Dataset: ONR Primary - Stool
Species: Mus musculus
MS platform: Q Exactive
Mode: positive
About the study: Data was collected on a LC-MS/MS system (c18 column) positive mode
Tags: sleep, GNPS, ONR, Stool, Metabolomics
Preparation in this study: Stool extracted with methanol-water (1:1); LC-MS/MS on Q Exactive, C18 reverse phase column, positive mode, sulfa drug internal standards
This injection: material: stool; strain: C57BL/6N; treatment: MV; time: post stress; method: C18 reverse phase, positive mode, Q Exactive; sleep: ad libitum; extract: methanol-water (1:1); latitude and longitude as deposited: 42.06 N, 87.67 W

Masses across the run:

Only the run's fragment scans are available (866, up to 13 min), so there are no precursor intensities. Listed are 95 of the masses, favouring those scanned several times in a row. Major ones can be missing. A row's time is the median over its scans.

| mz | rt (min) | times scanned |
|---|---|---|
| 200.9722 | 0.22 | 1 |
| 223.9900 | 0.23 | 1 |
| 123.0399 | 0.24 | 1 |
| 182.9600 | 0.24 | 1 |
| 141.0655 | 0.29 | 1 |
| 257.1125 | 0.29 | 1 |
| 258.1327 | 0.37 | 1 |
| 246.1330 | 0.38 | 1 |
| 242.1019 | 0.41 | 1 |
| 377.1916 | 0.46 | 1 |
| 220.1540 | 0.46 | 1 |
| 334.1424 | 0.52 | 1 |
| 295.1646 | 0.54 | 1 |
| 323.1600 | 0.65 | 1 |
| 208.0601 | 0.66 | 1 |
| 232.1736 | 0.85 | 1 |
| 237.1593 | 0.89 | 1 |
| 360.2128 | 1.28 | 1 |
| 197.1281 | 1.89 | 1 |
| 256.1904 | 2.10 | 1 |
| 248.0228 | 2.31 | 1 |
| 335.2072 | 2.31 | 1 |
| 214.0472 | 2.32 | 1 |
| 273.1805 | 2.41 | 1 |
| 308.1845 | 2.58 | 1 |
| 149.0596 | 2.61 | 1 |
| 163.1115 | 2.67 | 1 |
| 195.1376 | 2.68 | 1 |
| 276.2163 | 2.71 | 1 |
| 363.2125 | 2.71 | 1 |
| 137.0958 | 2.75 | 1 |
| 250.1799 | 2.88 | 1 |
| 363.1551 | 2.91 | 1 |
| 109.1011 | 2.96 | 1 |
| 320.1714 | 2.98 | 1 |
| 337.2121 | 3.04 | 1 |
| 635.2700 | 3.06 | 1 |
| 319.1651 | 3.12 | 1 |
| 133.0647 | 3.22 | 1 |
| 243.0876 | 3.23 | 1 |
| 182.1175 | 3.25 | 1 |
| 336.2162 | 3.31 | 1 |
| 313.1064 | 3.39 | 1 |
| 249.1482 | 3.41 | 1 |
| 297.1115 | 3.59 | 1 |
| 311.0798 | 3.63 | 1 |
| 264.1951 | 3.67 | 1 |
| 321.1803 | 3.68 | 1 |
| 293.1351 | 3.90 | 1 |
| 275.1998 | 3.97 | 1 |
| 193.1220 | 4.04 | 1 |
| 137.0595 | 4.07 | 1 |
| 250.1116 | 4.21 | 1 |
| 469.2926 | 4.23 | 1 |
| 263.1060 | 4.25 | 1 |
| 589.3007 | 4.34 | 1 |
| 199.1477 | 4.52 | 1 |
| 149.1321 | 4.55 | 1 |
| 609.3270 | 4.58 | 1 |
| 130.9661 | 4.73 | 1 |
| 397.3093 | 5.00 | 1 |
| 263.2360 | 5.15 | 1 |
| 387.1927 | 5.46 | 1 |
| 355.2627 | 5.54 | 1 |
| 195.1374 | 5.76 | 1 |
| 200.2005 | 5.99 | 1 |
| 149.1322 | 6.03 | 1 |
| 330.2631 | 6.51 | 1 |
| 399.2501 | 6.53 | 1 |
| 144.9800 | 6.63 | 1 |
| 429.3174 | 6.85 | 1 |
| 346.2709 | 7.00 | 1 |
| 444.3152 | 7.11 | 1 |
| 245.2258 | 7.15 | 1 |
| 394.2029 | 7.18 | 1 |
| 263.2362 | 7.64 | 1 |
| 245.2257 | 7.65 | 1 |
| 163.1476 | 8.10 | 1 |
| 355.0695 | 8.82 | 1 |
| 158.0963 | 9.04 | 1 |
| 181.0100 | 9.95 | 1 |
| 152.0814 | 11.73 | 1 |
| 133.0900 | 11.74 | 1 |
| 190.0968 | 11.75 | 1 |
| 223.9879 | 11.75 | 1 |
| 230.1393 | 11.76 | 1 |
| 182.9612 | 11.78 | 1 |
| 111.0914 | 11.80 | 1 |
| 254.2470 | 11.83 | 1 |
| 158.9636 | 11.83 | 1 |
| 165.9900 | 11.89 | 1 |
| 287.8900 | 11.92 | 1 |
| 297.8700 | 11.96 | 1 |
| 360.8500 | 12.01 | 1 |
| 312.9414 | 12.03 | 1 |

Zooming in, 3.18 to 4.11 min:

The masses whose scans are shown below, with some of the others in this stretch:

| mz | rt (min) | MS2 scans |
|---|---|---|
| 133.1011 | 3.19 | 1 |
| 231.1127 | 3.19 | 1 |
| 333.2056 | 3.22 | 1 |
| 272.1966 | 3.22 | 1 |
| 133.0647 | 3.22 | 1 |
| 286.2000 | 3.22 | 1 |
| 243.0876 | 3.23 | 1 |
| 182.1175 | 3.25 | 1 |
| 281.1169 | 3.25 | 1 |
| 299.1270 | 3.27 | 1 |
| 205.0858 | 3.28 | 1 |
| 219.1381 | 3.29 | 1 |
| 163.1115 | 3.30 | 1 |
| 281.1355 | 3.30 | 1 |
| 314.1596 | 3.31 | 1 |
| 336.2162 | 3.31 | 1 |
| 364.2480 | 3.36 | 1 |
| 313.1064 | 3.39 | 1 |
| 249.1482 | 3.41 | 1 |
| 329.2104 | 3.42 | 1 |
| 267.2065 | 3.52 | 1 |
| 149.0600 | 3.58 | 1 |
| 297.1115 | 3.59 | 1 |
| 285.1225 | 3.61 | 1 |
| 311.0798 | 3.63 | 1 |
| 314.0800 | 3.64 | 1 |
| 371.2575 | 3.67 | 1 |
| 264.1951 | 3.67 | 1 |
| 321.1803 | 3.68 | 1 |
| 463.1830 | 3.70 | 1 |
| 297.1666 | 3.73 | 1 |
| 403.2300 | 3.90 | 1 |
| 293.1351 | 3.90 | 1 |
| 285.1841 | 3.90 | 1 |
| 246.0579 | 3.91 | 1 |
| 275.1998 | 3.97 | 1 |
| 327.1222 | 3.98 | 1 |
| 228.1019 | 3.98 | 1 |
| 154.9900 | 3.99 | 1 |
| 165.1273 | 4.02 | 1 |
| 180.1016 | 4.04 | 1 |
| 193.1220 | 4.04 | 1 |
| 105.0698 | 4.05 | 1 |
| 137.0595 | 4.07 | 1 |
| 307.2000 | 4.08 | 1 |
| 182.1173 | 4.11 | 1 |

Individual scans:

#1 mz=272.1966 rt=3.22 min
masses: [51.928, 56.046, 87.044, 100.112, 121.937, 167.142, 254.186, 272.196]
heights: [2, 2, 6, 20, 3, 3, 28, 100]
Tentative composition C13H26N3O3+.
Assigned peaks:
272.196 precursor
254.186 C13H24N3O2+ loss of H2O
167.142 C11H19O+
100.112 C6H14N+
87.044 C4H7O2+

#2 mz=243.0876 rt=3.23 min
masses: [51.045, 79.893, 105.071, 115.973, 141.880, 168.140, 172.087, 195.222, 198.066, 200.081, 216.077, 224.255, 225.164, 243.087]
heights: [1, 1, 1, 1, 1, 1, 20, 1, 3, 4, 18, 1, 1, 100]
[M+H]+ of C12H10N4O2: lumichrome, Cc1cc2nc3[nH]c(=O)[nH]c(=O)c3nc2cc1C. Class: Pteridines and derivatives.
Candidates for C12H10N4O2 [M+H]+, with the chance of each:
lumichrome, Cc1cc2nc3[nH]c(=O)[nH]c(=O)c3nc2cc1C 0.93
not listed 0.07
Assigned peaks:
243.087 precursor
216.077 C11H10N3O2+ loss of HCN
200.081 C11H10N3O+ loss of HNCO
198.066 C11H8N3O+ loss of CH3NO
172.087 C10H10N3+ loss of C2HNO2

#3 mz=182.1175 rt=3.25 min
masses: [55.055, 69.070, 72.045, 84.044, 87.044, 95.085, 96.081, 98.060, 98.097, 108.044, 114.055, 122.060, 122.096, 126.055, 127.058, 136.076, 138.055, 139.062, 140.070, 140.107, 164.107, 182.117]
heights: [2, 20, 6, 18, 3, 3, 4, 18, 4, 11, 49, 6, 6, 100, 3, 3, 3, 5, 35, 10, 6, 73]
Composition C10H16NO2+; not identified further.
Assigned peaks:
182.117 precursor
164.107 C10H14NO+ loss of H2O
140.107 C8H14NO+ loss of C2H2O
140.070 C7H10NO2+ loss of C3H6
126.055 C6H8NO2+ loss of C4H8
122.096 C8H12N+ loss of C2H4O2
122.060 C7H8NO+ loss of C3H8O
114.055 C5H8NO2+ loss of C5H8
108.044 C6H6NO+ loss of C4H10O
98.060 C5H8NO+ loss of C5H8O
96.081 C6H10N+ loss of C4H6O2
84.044 C4H6NO+ loss of C6H10O
72.045 C3H6NO+
69.070 C5H9+

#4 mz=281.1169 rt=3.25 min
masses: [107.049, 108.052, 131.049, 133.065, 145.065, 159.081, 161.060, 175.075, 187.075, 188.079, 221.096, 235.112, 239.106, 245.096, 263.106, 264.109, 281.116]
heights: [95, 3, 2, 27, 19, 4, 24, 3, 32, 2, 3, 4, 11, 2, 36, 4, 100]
Composition C18H17O3+; not identified further.
Assigned peaks:
281.116 precursor
263.106 C18H15O2+ loss of H2O
239.106 C16H15O2+ loss of C2H2O
235.112 C17H15O+ loss of CH2O2
187.075 C12H11O2+ loss of C6H6O
161.060 C10H9O2+
159.081 C11H11O+
145.065 C10H9O+
133.065 C9H9O+
107.049 C7H7O+

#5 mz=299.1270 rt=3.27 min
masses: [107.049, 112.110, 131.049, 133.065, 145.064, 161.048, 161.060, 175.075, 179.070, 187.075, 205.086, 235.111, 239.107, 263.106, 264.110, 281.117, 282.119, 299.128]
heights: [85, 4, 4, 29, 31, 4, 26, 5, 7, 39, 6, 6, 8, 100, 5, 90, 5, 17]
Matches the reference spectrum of Enterolactone. Formula C18H18O4, ion [M+H]+, structure O=C1OCC(Cc2cccc(O)c2)C1Cc1cccc(O)c1. (Lignans, neolignans and related compounds > Furanoid lignans).
Assigned peaks:
299.128 precursor
281.117 C18H17O3+ loss of H2O
263.106 C18H15O2+ loss of 2 H2O
239.107 C16H15O2+ loss of C2H4O2
235.111 C17H15O+ loss of CH2O2 + H2O
205.086 C12H13O3+ loss of C6H6O
187.075 C12H11O2+
179.070 C10H11O3+
161.060 C10H9O2+
145.064 C10H9O+
133.065 C9H9O+
107.049 C7H7O+ from *Cc1cccc(O)c1

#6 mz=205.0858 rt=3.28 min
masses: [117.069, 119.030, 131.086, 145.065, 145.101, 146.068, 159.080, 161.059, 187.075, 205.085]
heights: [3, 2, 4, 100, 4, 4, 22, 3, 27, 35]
Composition C12H13O3+; not identified further.
Assigned peaks:
205.085 precursor
187.075 C12H11O2+ loss of H2O
159.080 C11H11O+ loss of CH2O2
145.065 C10H9O+ loss of C2H4O2

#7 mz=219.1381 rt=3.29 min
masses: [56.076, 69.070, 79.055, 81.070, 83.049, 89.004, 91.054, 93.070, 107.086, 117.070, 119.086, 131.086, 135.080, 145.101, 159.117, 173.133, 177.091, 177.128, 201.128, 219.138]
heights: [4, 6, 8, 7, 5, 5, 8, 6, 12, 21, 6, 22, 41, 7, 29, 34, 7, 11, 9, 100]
Composition C14H19O2+; not identified further.
Assigned peaks:
219.138 precursor
201.128 C14H17O+ loss of H2O
177.128 C12H17O+ loss of C2H2O
177.091 C11H13O2+ loss of C3H6
173.133 C13H17+ loss of CH2O2
159.117 C12H15+ loss of C2H4O2
145.101 C11H13+ loss of C3H6O2
135.080 C9H11O+ loss of C5H8O
131.086 C10H11+ loss of C4H8O2
119.086 C9H11+
117.070 C9H9+
107.086 C8H11+
93.070 C7H9+
91.054 C7H7+
83.049 C5H7O+
81.070 C6H9+
79.055 C6H7+
69.070 C5H9+

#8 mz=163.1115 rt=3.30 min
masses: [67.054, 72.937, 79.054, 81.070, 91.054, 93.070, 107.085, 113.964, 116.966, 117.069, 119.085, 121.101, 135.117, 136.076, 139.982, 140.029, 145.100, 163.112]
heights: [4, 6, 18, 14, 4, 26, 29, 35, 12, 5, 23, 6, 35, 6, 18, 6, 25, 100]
Composition C11H15O+; not identified further.
Assigned peaks:
163.112 precursor
145.100 C11H13+ loss of H2O
135.117 C10H15+ loss of CO
121.101 C9H13+ loss of C2H2O
119.085 C9H11+ loss of C2H4O
117.069 C9H9+ loss of C2H6O
107.085 C8H11+ loss of C3H4O
93.070 C7H9+ loss of C4H6O
91.054 C7H7+ loss of C4H8O
81.070 C6H9+ loss of C5H6O
79.054 C6H7+ loss of C5H8O
67.054 C5H7+ loss of C6H8O

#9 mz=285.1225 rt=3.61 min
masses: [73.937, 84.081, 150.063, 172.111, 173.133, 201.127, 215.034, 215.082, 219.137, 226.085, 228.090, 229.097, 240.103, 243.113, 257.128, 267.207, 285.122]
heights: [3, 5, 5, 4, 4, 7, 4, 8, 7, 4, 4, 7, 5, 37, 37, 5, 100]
Composition C16H17N2O3+; not identified further.
Assigned peaks:
285.122 precursor
257.128 C15H17N2O2+ loss of CO
243.113 C14H15N2O2+ loss of C2H2O
229.097 C13H13N2O2+ loss of C3H4O
226.085 C14H12NO2+ loss of C2H5NO
215.082 C12H11N2O2+ loss of C4H6O
201.127 C14H17O+ loss of C2N2O2
173.133 C13H17+
172.111 C12H14N+
84.081 C5H10N+

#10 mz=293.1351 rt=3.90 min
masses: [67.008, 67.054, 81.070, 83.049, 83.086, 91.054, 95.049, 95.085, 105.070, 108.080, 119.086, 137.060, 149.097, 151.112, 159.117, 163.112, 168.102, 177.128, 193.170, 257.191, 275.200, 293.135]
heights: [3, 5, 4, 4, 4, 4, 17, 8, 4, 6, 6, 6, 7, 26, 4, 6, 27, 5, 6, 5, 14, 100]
Tentative composition C14H22NaO5+.
Assigned peaks:
293.135 precursor
177.128 C12H17O+
163.112 C11H15O+
159.117 C12H15+
151.112 C10H15O+
149.097 C10H13O+
137.060 C8H9O2+
119.086 C9H11+
105.070 C8H9+
95.085 C7H11+
95.049 C6H7O+
91.054 C7H7+
83.086 C6H11+
83.049 C5H7O+
81.070 C6H9+
67.054 C5H7+

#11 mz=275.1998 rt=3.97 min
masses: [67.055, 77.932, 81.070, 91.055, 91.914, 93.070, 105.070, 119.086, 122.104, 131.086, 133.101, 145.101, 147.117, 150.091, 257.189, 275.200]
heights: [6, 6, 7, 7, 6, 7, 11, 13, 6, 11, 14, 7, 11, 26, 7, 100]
Composition C18H27O2+; not identified further.
Assigned peaks:
275.200 precursor
257.189 C18H25O+ loss of H2O
147.117 C11H15+
145.101 C11H13+
133.101 C10H13+
131.086 C10H11+
119.086 C9H11+
105.070 C8H9+
93.070 C7H9+
91.055 C7H7+
81.070 C6H9+
67.055 C5H7+

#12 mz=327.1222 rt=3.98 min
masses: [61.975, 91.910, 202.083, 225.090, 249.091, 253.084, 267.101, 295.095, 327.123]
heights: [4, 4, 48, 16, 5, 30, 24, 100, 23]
Composition C19H19O5+; not identified further.
Assigned peaks:
327.123 precursor
295.095 C18H15O4+ loss of CH4O
267.101 C17H15O3+ loss of C2H4O2
249.091 C17H13O2+ loss of C2H6O3
225.090 C15H13O2+

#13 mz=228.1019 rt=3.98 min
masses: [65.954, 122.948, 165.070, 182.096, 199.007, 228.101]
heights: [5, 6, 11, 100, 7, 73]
Likely formula C14H13NO2 ([M+H]+, ion C14H14NO2+).
Assigned peaks:
228.101 precursor
182.096 C13H12N+ loss of CH2O2
165.070 C13H9+ loss of CH5NO2

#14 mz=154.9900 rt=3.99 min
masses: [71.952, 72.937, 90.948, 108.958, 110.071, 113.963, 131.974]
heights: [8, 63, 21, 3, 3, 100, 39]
Likely inorganic or metal-containing ion.

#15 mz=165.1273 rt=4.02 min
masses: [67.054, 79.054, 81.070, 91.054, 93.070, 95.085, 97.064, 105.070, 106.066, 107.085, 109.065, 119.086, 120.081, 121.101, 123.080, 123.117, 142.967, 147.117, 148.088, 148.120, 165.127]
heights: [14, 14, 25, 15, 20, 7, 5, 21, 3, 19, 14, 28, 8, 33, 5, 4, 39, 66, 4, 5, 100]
Neutral losses: H2O to 147.117, C2H6O to 119.086, C4H8 to 109.065. Fragments with one fitting formula: 147.117 C11H15+, 123.117 C9H15+, 123.080 C8H11O+, 121.101 C9H13+, 120.081 C8H10N+, 119.086 C9H11+, 109.065 C7H9O+, 107.085 C8H11+, 106.066 C7H8N+, 105.070 C8H9+, 97.064 C6H9O+, 95.085 C7H11+, 93.070 C7H9+, 91.054 C7H7+, 81.070 C6H9+, 79.054 C6H7+, 67.054 C5H7+.

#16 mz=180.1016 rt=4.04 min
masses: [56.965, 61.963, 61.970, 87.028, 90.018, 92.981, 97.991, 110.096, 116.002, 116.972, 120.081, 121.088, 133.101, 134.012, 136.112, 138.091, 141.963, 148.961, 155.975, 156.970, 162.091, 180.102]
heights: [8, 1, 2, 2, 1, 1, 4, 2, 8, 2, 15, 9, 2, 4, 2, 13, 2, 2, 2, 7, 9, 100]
Composition C10H14NO2+; not identified further. This scan alone may not settle the call.
Assigned peaks:
180.102 precursor
162.091 C10H12NO+ loss of H2O
138.091 C8H12NO+ loss of C2H2O
136.112 C9H14N+ loss of CO2
121.088 C8H11N+•
120.081 C8H10N+ loss of C2H4O2
110.096 C7H12N+ loss of C3H2O2

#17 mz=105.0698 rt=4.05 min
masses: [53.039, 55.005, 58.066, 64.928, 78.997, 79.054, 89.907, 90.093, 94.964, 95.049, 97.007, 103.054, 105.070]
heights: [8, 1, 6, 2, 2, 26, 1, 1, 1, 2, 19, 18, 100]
Composition C8H9+; not identified further. This scan alone may not settle the call.

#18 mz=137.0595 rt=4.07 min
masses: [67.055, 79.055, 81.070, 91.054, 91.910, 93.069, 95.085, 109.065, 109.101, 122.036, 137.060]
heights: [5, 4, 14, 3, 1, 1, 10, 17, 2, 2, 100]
Composition C8H9O2+; not identified further.
Assigned peaks:
137.060 precursor
122.036 C7H6O2+•
109.065 C7H9O+ loss of CO
93.069 C7H9+ loss of CO2
91.054 C7H7+ loss of CH2O2
81.070 C6H9+ loss of C2O2
79.055 C6H7+ loss of C2H2O2
67.055 C5H7+ loss of C3H2O2

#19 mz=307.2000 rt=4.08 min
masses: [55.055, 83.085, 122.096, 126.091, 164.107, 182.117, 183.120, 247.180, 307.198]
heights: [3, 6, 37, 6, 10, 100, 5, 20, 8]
Tentative composition C17H27N2O3+.
Assigned peaks:
307.198 precursor
247.180 C15H23N2O+ loss of C2H4O2
182.117 C10H16NO2+
164.107 C10H14NO+
126.091 C7H12NO+
122.096 C8H12N+
83.085 C6H11+

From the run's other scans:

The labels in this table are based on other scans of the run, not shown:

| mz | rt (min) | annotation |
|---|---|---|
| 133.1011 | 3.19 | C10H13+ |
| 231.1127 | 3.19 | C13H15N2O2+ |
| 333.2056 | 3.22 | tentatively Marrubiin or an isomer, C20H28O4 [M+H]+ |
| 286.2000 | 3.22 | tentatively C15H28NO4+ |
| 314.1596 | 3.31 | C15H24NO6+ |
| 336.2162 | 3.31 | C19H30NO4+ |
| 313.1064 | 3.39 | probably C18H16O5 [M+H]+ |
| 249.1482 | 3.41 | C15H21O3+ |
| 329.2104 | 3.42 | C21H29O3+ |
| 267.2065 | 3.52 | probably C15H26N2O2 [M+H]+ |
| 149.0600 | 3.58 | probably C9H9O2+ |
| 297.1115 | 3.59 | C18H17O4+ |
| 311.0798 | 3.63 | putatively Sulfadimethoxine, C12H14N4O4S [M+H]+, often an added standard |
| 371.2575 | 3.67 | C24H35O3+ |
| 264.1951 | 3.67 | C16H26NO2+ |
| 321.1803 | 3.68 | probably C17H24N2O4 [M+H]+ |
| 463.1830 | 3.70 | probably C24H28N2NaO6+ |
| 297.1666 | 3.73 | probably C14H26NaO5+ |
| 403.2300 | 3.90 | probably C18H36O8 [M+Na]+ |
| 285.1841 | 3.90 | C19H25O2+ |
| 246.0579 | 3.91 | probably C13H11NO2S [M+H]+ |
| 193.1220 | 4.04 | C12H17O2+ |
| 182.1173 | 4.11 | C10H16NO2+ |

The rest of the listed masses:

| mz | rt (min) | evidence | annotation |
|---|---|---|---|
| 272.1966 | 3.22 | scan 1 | tentatively C13H26N3O3+ |
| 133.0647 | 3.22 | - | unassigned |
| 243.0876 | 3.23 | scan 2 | lumichrome, C12H10N4O2 [M+H]+ |
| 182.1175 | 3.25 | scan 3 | C10H16NO2+ |
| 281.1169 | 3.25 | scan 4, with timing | probably [M+H-H2O]+ of the molecule that gives 299.1270 (putatively Enterolactone) |
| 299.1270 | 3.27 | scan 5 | putatively Enterolactone, C18H18O4 [M+H]+ |
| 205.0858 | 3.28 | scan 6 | C12H13O3+ |
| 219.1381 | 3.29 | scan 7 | C14H19O2+ |
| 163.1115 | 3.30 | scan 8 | C11H15O+ |
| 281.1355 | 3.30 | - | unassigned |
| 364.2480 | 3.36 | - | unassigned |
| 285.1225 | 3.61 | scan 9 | C16H17N2O3+ |
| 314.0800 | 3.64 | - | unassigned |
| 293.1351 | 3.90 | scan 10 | tentatively C14H22NaO5+ |
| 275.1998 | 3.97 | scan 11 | C18H27O2+ |
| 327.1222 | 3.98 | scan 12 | C19H19O5+ |
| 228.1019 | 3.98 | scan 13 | probably C14H13NO2 [M+H]+ |
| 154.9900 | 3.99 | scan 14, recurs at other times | probably an inorganic or metal-containing ion (perhaps background, or a peak's tail) |
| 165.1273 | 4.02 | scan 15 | unassigned |
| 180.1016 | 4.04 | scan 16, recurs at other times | probably C10H14NO2+ (perhaps background, or a peak's tail) |
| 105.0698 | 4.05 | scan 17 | probably C8H9+ |
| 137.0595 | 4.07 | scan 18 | C8H9O2+ |
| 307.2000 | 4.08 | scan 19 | tentatively C17H27N2O3+ |

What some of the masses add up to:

- At 3.27 min, 2 masses probably come from one molecule, putatively Enterolactone (C18H18O4): 299.1270 [M+H]+ and 281.1169 [M+H-H2O]+.